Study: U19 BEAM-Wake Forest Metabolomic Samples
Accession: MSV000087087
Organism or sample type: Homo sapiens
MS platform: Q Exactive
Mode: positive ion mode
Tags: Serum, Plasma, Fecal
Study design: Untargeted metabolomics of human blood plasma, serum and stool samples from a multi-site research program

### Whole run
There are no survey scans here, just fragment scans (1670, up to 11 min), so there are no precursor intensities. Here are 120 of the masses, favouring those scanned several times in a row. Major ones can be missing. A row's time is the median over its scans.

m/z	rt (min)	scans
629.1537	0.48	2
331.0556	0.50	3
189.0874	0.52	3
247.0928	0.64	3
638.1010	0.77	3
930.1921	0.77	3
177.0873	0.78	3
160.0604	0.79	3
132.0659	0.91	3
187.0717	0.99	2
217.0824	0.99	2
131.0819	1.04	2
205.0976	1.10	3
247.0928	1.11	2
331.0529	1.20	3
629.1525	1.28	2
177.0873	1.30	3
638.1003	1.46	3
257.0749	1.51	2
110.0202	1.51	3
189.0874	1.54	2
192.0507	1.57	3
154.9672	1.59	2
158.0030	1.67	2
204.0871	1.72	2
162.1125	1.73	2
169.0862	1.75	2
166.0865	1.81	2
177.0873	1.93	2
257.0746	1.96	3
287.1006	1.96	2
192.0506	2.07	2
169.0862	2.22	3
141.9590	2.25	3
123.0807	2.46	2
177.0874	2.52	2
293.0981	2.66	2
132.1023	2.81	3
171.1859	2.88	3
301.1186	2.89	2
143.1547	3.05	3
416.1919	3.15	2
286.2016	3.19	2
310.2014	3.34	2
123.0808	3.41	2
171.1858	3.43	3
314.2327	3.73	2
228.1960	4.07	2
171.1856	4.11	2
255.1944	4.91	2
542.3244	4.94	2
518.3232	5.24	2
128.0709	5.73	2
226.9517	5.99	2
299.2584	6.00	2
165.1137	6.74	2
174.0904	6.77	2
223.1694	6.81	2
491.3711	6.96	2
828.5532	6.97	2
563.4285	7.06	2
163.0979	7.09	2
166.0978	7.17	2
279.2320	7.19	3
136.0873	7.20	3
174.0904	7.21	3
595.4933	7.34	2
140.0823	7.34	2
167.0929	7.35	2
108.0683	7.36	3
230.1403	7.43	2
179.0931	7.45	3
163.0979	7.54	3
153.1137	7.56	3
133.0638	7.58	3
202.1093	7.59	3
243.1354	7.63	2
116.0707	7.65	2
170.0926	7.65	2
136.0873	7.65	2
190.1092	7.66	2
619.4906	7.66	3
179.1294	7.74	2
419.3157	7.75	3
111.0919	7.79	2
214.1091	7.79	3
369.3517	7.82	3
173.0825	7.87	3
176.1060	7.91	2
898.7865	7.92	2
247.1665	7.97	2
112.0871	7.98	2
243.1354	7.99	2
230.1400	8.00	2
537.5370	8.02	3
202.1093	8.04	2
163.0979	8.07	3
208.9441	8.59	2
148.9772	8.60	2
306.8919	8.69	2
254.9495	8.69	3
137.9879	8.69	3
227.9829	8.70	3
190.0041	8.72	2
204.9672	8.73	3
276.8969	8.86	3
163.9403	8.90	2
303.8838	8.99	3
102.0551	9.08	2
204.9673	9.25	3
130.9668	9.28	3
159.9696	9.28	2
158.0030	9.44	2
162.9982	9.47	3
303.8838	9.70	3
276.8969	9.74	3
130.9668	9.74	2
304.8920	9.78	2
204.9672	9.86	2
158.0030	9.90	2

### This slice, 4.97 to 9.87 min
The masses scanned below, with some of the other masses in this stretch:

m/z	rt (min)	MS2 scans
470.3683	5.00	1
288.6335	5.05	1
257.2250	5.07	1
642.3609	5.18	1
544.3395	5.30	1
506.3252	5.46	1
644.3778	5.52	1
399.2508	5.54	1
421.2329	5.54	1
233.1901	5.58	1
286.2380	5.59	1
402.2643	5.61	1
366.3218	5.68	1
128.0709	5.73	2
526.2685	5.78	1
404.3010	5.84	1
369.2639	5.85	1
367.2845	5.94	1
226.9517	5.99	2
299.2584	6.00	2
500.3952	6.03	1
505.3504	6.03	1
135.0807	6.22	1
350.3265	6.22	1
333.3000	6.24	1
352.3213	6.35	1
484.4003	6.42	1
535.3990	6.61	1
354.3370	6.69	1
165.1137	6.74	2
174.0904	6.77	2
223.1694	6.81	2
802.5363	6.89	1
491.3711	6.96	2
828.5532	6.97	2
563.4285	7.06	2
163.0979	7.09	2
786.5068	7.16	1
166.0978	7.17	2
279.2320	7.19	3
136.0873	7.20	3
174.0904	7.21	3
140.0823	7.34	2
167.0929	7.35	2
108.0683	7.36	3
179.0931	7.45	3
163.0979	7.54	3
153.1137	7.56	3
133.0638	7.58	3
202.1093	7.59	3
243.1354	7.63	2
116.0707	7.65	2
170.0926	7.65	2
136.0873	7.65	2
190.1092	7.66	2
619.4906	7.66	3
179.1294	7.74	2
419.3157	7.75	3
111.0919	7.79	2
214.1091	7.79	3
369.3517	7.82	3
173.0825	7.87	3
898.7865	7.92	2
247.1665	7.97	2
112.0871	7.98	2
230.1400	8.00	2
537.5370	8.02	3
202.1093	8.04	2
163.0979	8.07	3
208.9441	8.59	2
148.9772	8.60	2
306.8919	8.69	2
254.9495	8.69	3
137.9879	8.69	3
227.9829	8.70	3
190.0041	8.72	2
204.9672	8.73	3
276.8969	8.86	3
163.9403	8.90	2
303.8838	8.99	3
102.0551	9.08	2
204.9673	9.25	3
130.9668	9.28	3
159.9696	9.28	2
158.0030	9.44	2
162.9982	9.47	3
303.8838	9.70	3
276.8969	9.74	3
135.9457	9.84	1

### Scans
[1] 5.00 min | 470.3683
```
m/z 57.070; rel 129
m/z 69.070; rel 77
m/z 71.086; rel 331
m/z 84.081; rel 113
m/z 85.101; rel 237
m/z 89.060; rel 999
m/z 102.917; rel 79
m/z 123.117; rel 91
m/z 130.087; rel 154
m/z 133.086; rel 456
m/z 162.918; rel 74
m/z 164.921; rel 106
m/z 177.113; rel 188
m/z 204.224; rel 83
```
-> [M+NH4]+ of C23H48O8; a weak lead is CCCCCCCCCOCCOCCOCCOCCOCCOCCOCCO or something close to it. Likely class: Organooxygen compounds.
Ranked candidates for C23H48O8 [M+NH4]+: CCCCCCCCCOCCOCCOCCOCCOCCOCCOCCO, p=0.41; CCC(C)CCCCCOCCOCCOCCOCCOCCOCCOCCO (in silico), p=0.03; CC(C)CCCCCCOCCOCCOCCOCCOCCOCCOCCO (in silico), p=0.03; something else, p=0.53

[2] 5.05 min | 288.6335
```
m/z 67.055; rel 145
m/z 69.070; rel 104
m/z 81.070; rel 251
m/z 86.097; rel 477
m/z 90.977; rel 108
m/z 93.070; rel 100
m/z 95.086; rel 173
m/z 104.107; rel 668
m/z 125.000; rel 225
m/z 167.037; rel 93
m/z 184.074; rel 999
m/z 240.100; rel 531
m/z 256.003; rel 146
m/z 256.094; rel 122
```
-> Small ions: 86.097 C5H12N+, 81.070 C6H9+, 69.070 C5H9+, 67.055 C5H7+. Formula: undetermined. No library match.

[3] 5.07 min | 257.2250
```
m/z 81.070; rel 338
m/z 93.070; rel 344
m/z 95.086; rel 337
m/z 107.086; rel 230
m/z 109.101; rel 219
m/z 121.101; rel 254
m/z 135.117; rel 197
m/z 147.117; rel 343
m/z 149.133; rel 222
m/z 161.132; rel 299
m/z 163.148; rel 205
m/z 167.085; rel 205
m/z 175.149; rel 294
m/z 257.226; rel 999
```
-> Small ions: 161.132 C12H17+, 147.117 C11H15+, 95.086 C7H11+, 93.070 C7H9+, 81.070 C6H9+. Formula: undetermined. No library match.

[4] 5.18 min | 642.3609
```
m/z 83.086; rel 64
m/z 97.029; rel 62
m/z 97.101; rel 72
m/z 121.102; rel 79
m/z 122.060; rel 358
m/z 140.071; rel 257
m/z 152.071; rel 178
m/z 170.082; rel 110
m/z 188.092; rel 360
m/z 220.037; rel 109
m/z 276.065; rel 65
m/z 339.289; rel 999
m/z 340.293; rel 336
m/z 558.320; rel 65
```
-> Small ions: 170.082 C8H12NO3+, 152.071 C8H10NO2+, 140.071 C7H10NO2+, 122.060 C7H8NO+, 121.102 C9H13+. Formula: undetermined. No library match.

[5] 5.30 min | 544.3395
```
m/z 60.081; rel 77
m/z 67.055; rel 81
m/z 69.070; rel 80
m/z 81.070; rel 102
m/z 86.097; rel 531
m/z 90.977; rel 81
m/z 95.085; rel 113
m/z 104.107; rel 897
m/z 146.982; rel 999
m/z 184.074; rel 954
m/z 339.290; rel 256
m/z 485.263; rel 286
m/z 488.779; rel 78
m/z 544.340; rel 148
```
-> Ion formula probably C26H52NNaO7P+. Likely class: Glycerophospholipids.

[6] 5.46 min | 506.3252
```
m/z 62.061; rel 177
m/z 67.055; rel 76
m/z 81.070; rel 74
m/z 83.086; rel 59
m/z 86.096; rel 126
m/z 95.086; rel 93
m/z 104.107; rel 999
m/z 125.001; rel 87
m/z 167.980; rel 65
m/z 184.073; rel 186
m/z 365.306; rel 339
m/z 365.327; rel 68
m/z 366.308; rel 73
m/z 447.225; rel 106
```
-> Mass differences fit C2H8NO4P to 365.306. The ion is C25H49NO7P+. Likely class: Glycerophospholipids. A better scan would help confirm this.

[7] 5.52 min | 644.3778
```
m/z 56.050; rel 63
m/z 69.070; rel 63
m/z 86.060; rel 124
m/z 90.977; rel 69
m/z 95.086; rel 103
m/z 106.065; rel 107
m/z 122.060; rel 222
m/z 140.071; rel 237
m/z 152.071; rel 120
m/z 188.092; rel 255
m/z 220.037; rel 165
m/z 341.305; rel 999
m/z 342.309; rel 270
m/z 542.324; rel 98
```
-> C29H59NO12P+; most likely C29H58NO12P as [M+H]+. No structure assigned. Likely class: Glycerophospholipids.
Ranked candidates for C29H58NO12P [M+H]+: CCCCCCCCCCCCCCCCCC(=O)OCC(O)COP(=O)(O)OCCNCC1(O)OCC(O)C(O)C1O, p=0.19; CCCCCCCCCCCCCCCCCC(=O)OC(CO)COP(=O)(O)OCCNCC1(O)OCC(O)C(O)C1O, p=0.15; something else, p=0.66

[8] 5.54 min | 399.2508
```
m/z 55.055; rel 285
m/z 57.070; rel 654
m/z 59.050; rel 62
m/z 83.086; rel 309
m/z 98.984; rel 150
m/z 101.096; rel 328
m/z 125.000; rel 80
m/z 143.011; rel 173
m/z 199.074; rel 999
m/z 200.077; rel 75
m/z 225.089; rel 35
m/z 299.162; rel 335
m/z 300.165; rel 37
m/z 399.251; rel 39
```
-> Best structure, with high confidence: Tri(butoxyethyl)phosphate, CCCCOCCOP(=O)(OCCOCCCC)OCCOCCCC (C18H39O7P, [M+H]+).
Ranked candidates for C18H39O7P [M+H]+: Tri(butoxyethyl)phosphate, CCCCOCCOP(=O)(OCCOCCCC)OCCOCCCC, p=0.97; something else, p=0.03

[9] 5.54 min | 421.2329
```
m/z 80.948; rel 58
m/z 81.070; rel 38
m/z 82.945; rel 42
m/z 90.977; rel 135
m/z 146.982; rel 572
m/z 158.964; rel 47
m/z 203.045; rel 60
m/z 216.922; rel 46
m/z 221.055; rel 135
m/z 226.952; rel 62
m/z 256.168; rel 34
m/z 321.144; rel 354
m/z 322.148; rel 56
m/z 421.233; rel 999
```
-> Comes out with scan 8, and together they fit one molecule, C18H39O7P, as [M+H]+ there and [M+Na]+ here. That would make the ion C18H39NaO7P+.
Ranked candidates for C18H39O7P [M+Na]+: Tri(butoxyethyl)phosphate, CCCCOCCOP(=O)(OCCOCCCC)OCCOCCCC, p=0.16; something else, p=0.84

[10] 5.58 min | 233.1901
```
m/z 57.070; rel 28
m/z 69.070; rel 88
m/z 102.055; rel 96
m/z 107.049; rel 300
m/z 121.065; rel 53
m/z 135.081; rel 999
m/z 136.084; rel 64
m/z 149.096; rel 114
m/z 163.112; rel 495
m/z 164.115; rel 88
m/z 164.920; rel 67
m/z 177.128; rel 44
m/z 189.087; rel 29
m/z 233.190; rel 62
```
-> The ion is C16H25O+.

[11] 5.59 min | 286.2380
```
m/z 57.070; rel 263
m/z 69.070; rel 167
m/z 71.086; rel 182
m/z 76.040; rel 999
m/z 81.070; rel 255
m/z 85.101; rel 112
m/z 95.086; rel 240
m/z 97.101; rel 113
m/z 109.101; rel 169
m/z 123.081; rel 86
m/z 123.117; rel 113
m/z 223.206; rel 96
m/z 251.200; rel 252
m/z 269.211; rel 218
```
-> Mass differences fit NH3 to 269.211, H2O + NH3 to 251.200. The ion is C16H32NO3+. A better scan would help confirm this.

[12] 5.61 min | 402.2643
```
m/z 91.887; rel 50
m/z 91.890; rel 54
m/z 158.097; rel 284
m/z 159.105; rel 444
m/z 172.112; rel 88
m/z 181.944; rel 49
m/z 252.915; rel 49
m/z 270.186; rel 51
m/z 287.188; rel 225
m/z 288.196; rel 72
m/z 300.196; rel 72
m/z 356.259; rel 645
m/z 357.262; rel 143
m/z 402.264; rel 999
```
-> C24H36NO4+; most likely C24H35NO4 as [M+H]+. No structure assigned. Likely class: Carboxylic acids and derivatives.

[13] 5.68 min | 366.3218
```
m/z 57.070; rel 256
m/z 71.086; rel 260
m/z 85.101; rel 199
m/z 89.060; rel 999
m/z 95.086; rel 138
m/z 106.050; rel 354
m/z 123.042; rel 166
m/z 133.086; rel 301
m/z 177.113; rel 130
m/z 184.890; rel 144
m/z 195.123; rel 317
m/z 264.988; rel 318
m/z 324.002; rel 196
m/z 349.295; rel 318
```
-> The ion is C19H44NO5+. Likely class: Organooxygen compounds.

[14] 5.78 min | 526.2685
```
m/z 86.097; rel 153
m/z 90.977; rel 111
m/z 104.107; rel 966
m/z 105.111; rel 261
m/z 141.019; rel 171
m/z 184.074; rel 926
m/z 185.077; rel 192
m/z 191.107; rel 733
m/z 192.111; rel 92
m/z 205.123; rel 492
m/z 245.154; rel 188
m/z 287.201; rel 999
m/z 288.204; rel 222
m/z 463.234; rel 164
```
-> Small ions: 141.019 C6H5O4+, 104.107 C5H14NO+, 86.097 C5H12N+. Formula: undetermined. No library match.

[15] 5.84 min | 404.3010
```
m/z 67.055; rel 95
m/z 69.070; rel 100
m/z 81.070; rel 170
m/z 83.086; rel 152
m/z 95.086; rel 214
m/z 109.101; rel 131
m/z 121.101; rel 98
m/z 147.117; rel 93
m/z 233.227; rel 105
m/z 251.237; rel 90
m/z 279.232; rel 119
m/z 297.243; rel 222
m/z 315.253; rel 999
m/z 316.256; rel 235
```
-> Ion formula probably C21H42NO6+.

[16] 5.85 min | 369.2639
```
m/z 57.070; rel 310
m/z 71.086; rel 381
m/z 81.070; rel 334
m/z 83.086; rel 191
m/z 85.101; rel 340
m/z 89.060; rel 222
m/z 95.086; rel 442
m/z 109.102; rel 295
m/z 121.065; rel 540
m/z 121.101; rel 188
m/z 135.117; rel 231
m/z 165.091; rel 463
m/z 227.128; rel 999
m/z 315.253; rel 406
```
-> C21H37O5+; most likely C21H36O5 as [M+H]+. No structure assigned.

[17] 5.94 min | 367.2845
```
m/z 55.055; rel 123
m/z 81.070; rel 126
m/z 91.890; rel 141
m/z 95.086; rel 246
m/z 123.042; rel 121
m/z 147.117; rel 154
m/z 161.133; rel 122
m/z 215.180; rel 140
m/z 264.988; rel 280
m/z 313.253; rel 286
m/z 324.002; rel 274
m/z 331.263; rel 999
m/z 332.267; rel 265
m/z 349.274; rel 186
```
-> The ion is C22H39O4+.

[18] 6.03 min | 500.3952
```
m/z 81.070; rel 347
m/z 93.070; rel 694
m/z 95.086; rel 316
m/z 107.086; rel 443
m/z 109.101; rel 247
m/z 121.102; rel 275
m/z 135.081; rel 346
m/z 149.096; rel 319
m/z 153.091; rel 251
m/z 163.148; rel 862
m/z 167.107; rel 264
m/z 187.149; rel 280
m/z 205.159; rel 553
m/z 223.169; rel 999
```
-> The ion is C28H54NO6+.

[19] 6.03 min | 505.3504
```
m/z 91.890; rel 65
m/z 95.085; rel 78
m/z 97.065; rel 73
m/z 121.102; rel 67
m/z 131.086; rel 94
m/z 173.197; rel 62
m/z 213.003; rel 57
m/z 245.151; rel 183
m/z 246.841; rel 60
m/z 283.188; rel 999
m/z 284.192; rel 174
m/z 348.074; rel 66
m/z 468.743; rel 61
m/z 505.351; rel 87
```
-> C28H50NaO6+; most likely C28H50O6 as [M+Na]+. No structure assigned. Another ion of the same compound would help confirm this.

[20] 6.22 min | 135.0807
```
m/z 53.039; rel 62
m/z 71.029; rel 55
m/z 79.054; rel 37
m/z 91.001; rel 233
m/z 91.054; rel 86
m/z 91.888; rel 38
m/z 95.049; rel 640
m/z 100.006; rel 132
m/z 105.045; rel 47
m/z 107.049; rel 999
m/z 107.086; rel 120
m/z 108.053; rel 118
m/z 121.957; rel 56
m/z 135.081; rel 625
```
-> The ion is C9H11O+.

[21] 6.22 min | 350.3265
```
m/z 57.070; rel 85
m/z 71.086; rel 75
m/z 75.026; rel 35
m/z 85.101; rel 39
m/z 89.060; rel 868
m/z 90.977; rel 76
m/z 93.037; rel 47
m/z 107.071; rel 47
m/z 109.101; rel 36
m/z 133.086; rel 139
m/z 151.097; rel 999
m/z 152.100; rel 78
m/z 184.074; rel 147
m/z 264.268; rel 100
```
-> C19H44NO4+; most likely C19H40O4 as [M+NH4]+. No structure assigned. Likely class: Organooxygen compounds.
Ranked candidates for C19H40O4 [M+NH4]+: 2-[2-(2-tridecoxyethoxy)ethoxy]ethanol, CCCCCCCCCCCCCOCCOCCOCCO, p=0.50; 2-[2-(2-tridecan-2-yloxyethoxy)ethoxy]ethanol, CCCCCCCCCCCC(C)OCCOCCOCCO, p=0.09; something else, p=0.41

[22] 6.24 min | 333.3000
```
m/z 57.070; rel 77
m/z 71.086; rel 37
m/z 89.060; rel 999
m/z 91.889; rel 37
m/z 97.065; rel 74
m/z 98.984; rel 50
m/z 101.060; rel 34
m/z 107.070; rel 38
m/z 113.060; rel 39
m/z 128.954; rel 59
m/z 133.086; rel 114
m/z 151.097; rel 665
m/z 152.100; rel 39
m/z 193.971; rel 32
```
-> Appears at about the same time as scan 21, and the two masses fit one molecule, C19H40O4, as [M+NH4]+ there and [M+H]+ here. [M+H]+ of C19H40O4; a weak lead is 2-[2-(2-tridecoxyethoxy)ethoxy]ethanol, CCCCCCCCCCCCCOCCOCCOCCO or something close to it. Likely class: Organooxygen compounds.

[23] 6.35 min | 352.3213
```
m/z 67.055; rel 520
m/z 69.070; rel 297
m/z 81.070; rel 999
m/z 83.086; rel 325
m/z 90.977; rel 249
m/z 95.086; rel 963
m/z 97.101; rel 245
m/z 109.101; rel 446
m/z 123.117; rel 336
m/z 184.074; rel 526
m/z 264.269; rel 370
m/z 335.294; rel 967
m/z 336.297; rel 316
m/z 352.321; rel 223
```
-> C22H42NO2+ fits the precursor's mass; [M+H]+ of C22H41NO2. Structure not assigned.

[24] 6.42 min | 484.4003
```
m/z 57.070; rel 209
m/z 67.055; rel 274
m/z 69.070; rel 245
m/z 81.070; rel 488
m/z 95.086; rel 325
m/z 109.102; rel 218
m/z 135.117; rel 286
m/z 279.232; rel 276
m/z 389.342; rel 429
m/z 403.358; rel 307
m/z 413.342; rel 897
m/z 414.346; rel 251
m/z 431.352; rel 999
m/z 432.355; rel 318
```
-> Ion formula probably C28H54NO5+.

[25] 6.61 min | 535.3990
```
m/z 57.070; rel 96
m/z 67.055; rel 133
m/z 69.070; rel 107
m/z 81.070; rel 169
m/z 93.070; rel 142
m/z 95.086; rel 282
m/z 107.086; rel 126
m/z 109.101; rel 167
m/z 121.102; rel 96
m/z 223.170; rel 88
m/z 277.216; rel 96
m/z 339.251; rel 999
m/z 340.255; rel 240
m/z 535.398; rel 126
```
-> Ion formula probably C30H56NaO6+. Another ion of the same compound would help confirm this.

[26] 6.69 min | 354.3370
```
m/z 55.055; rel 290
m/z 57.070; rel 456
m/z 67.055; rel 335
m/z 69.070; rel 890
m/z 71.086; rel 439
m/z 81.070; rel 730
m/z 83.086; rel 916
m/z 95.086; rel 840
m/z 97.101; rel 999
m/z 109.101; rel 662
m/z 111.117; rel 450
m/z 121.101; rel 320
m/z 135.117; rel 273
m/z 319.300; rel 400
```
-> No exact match. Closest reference: FA 22:1 amide ([M+H]+ 338.3417), shifted by +15.9949 (+O). So [M+H]+ of C22H43NO2. The scaffold is a hypothesis.

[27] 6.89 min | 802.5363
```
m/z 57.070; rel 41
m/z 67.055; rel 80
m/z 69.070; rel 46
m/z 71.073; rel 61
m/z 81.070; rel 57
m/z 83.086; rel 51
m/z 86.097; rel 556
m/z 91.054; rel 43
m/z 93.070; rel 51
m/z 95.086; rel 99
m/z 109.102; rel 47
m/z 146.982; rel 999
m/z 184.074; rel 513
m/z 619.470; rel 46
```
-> The ion is C44H78NNaO8P+.

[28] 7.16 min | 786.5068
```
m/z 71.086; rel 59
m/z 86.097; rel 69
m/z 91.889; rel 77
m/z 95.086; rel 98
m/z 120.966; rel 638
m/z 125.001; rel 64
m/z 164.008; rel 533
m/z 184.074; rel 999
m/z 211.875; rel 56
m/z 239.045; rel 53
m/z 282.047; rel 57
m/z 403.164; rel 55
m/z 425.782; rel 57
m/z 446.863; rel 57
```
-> Ion formula probably C43H74NNaO8P+. Likely class: Glycerophospholipids.

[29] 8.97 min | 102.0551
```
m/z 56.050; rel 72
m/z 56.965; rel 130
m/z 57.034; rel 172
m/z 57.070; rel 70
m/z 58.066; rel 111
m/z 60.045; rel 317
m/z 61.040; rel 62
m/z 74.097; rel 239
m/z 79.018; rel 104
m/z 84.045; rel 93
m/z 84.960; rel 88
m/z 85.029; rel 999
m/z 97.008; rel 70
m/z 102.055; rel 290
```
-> Mass differences fit NH3 to 85.029, C2H2O to 60.045, CO2 to 58.066, CH3NO to 57.034. C4H8NO2+; most likely C4H7NO2 as [M+H]+. No structure assigned.

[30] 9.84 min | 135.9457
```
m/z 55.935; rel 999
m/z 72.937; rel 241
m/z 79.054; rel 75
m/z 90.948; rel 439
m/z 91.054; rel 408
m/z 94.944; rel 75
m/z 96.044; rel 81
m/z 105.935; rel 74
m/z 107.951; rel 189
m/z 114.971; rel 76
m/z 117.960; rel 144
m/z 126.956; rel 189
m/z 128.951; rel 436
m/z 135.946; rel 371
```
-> Reads as inorganic or metal-containing ion.

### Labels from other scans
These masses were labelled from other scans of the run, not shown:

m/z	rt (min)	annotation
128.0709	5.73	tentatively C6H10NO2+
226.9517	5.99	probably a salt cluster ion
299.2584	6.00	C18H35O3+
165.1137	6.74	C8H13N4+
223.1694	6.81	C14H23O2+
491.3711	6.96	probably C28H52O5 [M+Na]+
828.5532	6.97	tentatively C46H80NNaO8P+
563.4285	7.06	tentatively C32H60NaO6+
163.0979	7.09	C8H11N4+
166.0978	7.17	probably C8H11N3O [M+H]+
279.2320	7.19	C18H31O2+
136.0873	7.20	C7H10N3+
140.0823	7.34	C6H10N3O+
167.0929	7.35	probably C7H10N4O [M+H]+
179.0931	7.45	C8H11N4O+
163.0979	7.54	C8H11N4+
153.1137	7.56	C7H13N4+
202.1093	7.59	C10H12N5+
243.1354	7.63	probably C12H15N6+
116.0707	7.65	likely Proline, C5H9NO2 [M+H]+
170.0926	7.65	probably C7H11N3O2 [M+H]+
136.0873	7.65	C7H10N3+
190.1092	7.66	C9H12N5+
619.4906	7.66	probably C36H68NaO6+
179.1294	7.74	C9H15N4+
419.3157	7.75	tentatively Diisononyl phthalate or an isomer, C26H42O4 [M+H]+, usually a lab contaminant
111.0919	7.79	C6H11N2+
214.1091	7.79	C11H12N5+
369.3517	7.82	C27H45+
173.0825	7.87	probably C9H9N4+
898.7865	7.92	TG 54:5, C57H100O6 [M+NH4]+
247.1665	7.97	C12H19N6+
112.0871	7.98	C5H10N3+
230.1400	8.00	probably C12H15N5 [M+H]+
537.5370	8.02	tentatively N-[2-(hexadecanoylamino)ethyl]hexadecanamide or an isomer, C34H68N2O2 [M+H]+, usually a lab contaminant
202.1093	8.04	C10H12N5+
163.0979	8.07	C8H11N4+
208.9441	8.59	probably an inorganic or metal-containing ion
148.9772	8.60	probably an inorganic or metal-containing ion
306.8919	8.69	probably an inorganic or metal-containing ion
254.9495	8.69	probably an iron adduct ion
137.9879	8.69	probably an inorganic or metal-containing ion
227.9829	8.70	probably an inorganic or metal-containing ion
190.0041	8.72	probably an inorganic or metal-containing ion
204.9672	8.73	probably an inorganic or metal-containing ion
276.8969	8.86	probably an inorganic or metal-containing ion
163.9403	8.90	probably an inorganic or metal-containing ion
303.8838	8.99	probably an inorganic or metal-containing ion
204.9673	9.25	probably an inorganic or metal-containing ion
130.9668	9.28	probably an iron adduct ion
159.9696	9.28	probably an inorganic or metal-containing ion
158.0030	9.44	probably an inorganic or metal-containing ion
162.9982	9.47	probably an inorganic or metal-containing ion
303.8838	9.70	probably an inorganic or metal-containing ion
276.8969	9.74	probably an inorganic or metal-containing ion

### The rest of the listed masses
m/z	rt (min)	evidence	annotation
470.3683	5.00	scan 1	tentatively CCCCCCCCCOCCOCCOCCOCCOCCOCCOCCO or an isomer, C23H48O8 [M+NH4]+, usually a lab contaminant
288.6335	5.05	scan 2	unlabelled
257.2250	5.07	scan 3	unlabelled
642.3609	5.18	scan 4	unlabelled
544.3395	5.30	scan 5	tentatively C26H52NNaO7P+
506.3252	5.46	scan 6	probably C25H49NO7P+
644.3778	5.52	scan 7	probably C29H58NO12P [M+H]+
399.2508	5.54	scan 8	Tri(butoxyethyl)phosphate, C18H39O7P [M+H]+, usually a lab contaminant
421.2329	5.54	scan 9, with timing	probably [M+Na]+ of the molecule that gives 399.2508 (Tri(butoxyethyl)phosphate), usually a lab contaminant
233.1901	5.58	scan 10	C16H25O+
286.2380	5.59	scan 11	probably C16H32NO3+
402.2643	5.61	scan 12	probably C24H35NO4 [M+H]+
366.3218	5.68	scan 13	C19H44NO5+
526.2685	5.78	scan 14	unlabelled
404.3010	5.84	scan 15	tentatively C21H42NO6+
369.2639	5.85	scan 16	probably C21H36O5 [M+H]+
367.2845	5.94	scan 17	C22H39O4+
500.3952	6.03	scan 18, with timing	probably [M+NH4]+ of the molecule that gives 505.3504 (C28H50O6)
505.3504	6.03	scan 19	probably C28H50O6 [M+Na]+
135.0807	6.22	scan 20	C9H11O+
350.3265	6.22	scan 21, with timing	probably [M+NH4]+ of the molecule that gives 333.3000 (tentatively 2-[2-(2-tridecoxyethoxy)ethoxy]ethanol or an isomer), usually a lab contaminant
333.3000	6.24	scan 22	tentatively 2-[2-(2-tridecoxyethoxy)ethoxy]ethanol or an isomer, C19H40O4 [M+H]+, usually a lab contaminant
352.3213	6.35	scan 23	probably C22H41NO2 [M+H]+
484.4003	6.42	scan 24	tentatively C28H54NO5+
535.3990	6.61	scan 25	tentatively C30H56NaO6+
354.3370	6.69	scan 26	probably C22H43NO2 [M+H]+
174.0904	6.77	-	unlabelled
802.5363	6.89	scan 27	C44H78NNaO8P+
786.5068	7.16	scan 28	tentatively C43H74NNaO8P+
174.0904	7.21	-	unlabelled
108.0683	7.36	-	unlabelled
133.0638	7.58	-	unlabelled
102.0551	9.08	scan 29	probably C4H7NO2 [M+H]+
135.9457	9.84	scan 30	probably an inorganic or metal-containing ion

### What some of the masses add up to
- At 5.54 min, 2 masses probably come from one molecule, Tri(butoxyethyl)phosphate (C18H39O7P), usually a lab contaminant: 399.2508 [M+H]+ and 421.2329 [M+Na]+.
- At 6.03 min, 2 masses probably come from one molecule, C28H50O6: 505.3504 [M+Na]+ and 500.3952 [M+NH4]+.
- At 6.24 min, 2 masses probably come from one molecule, tentatively 2-[2-(2-tridecoxyethoxy)ethoxy]ethanol or an isomer (C19H40O4), usually a lab contaminant: 333.3000 [M+H]+ and 350.3265 [M+NH4]+.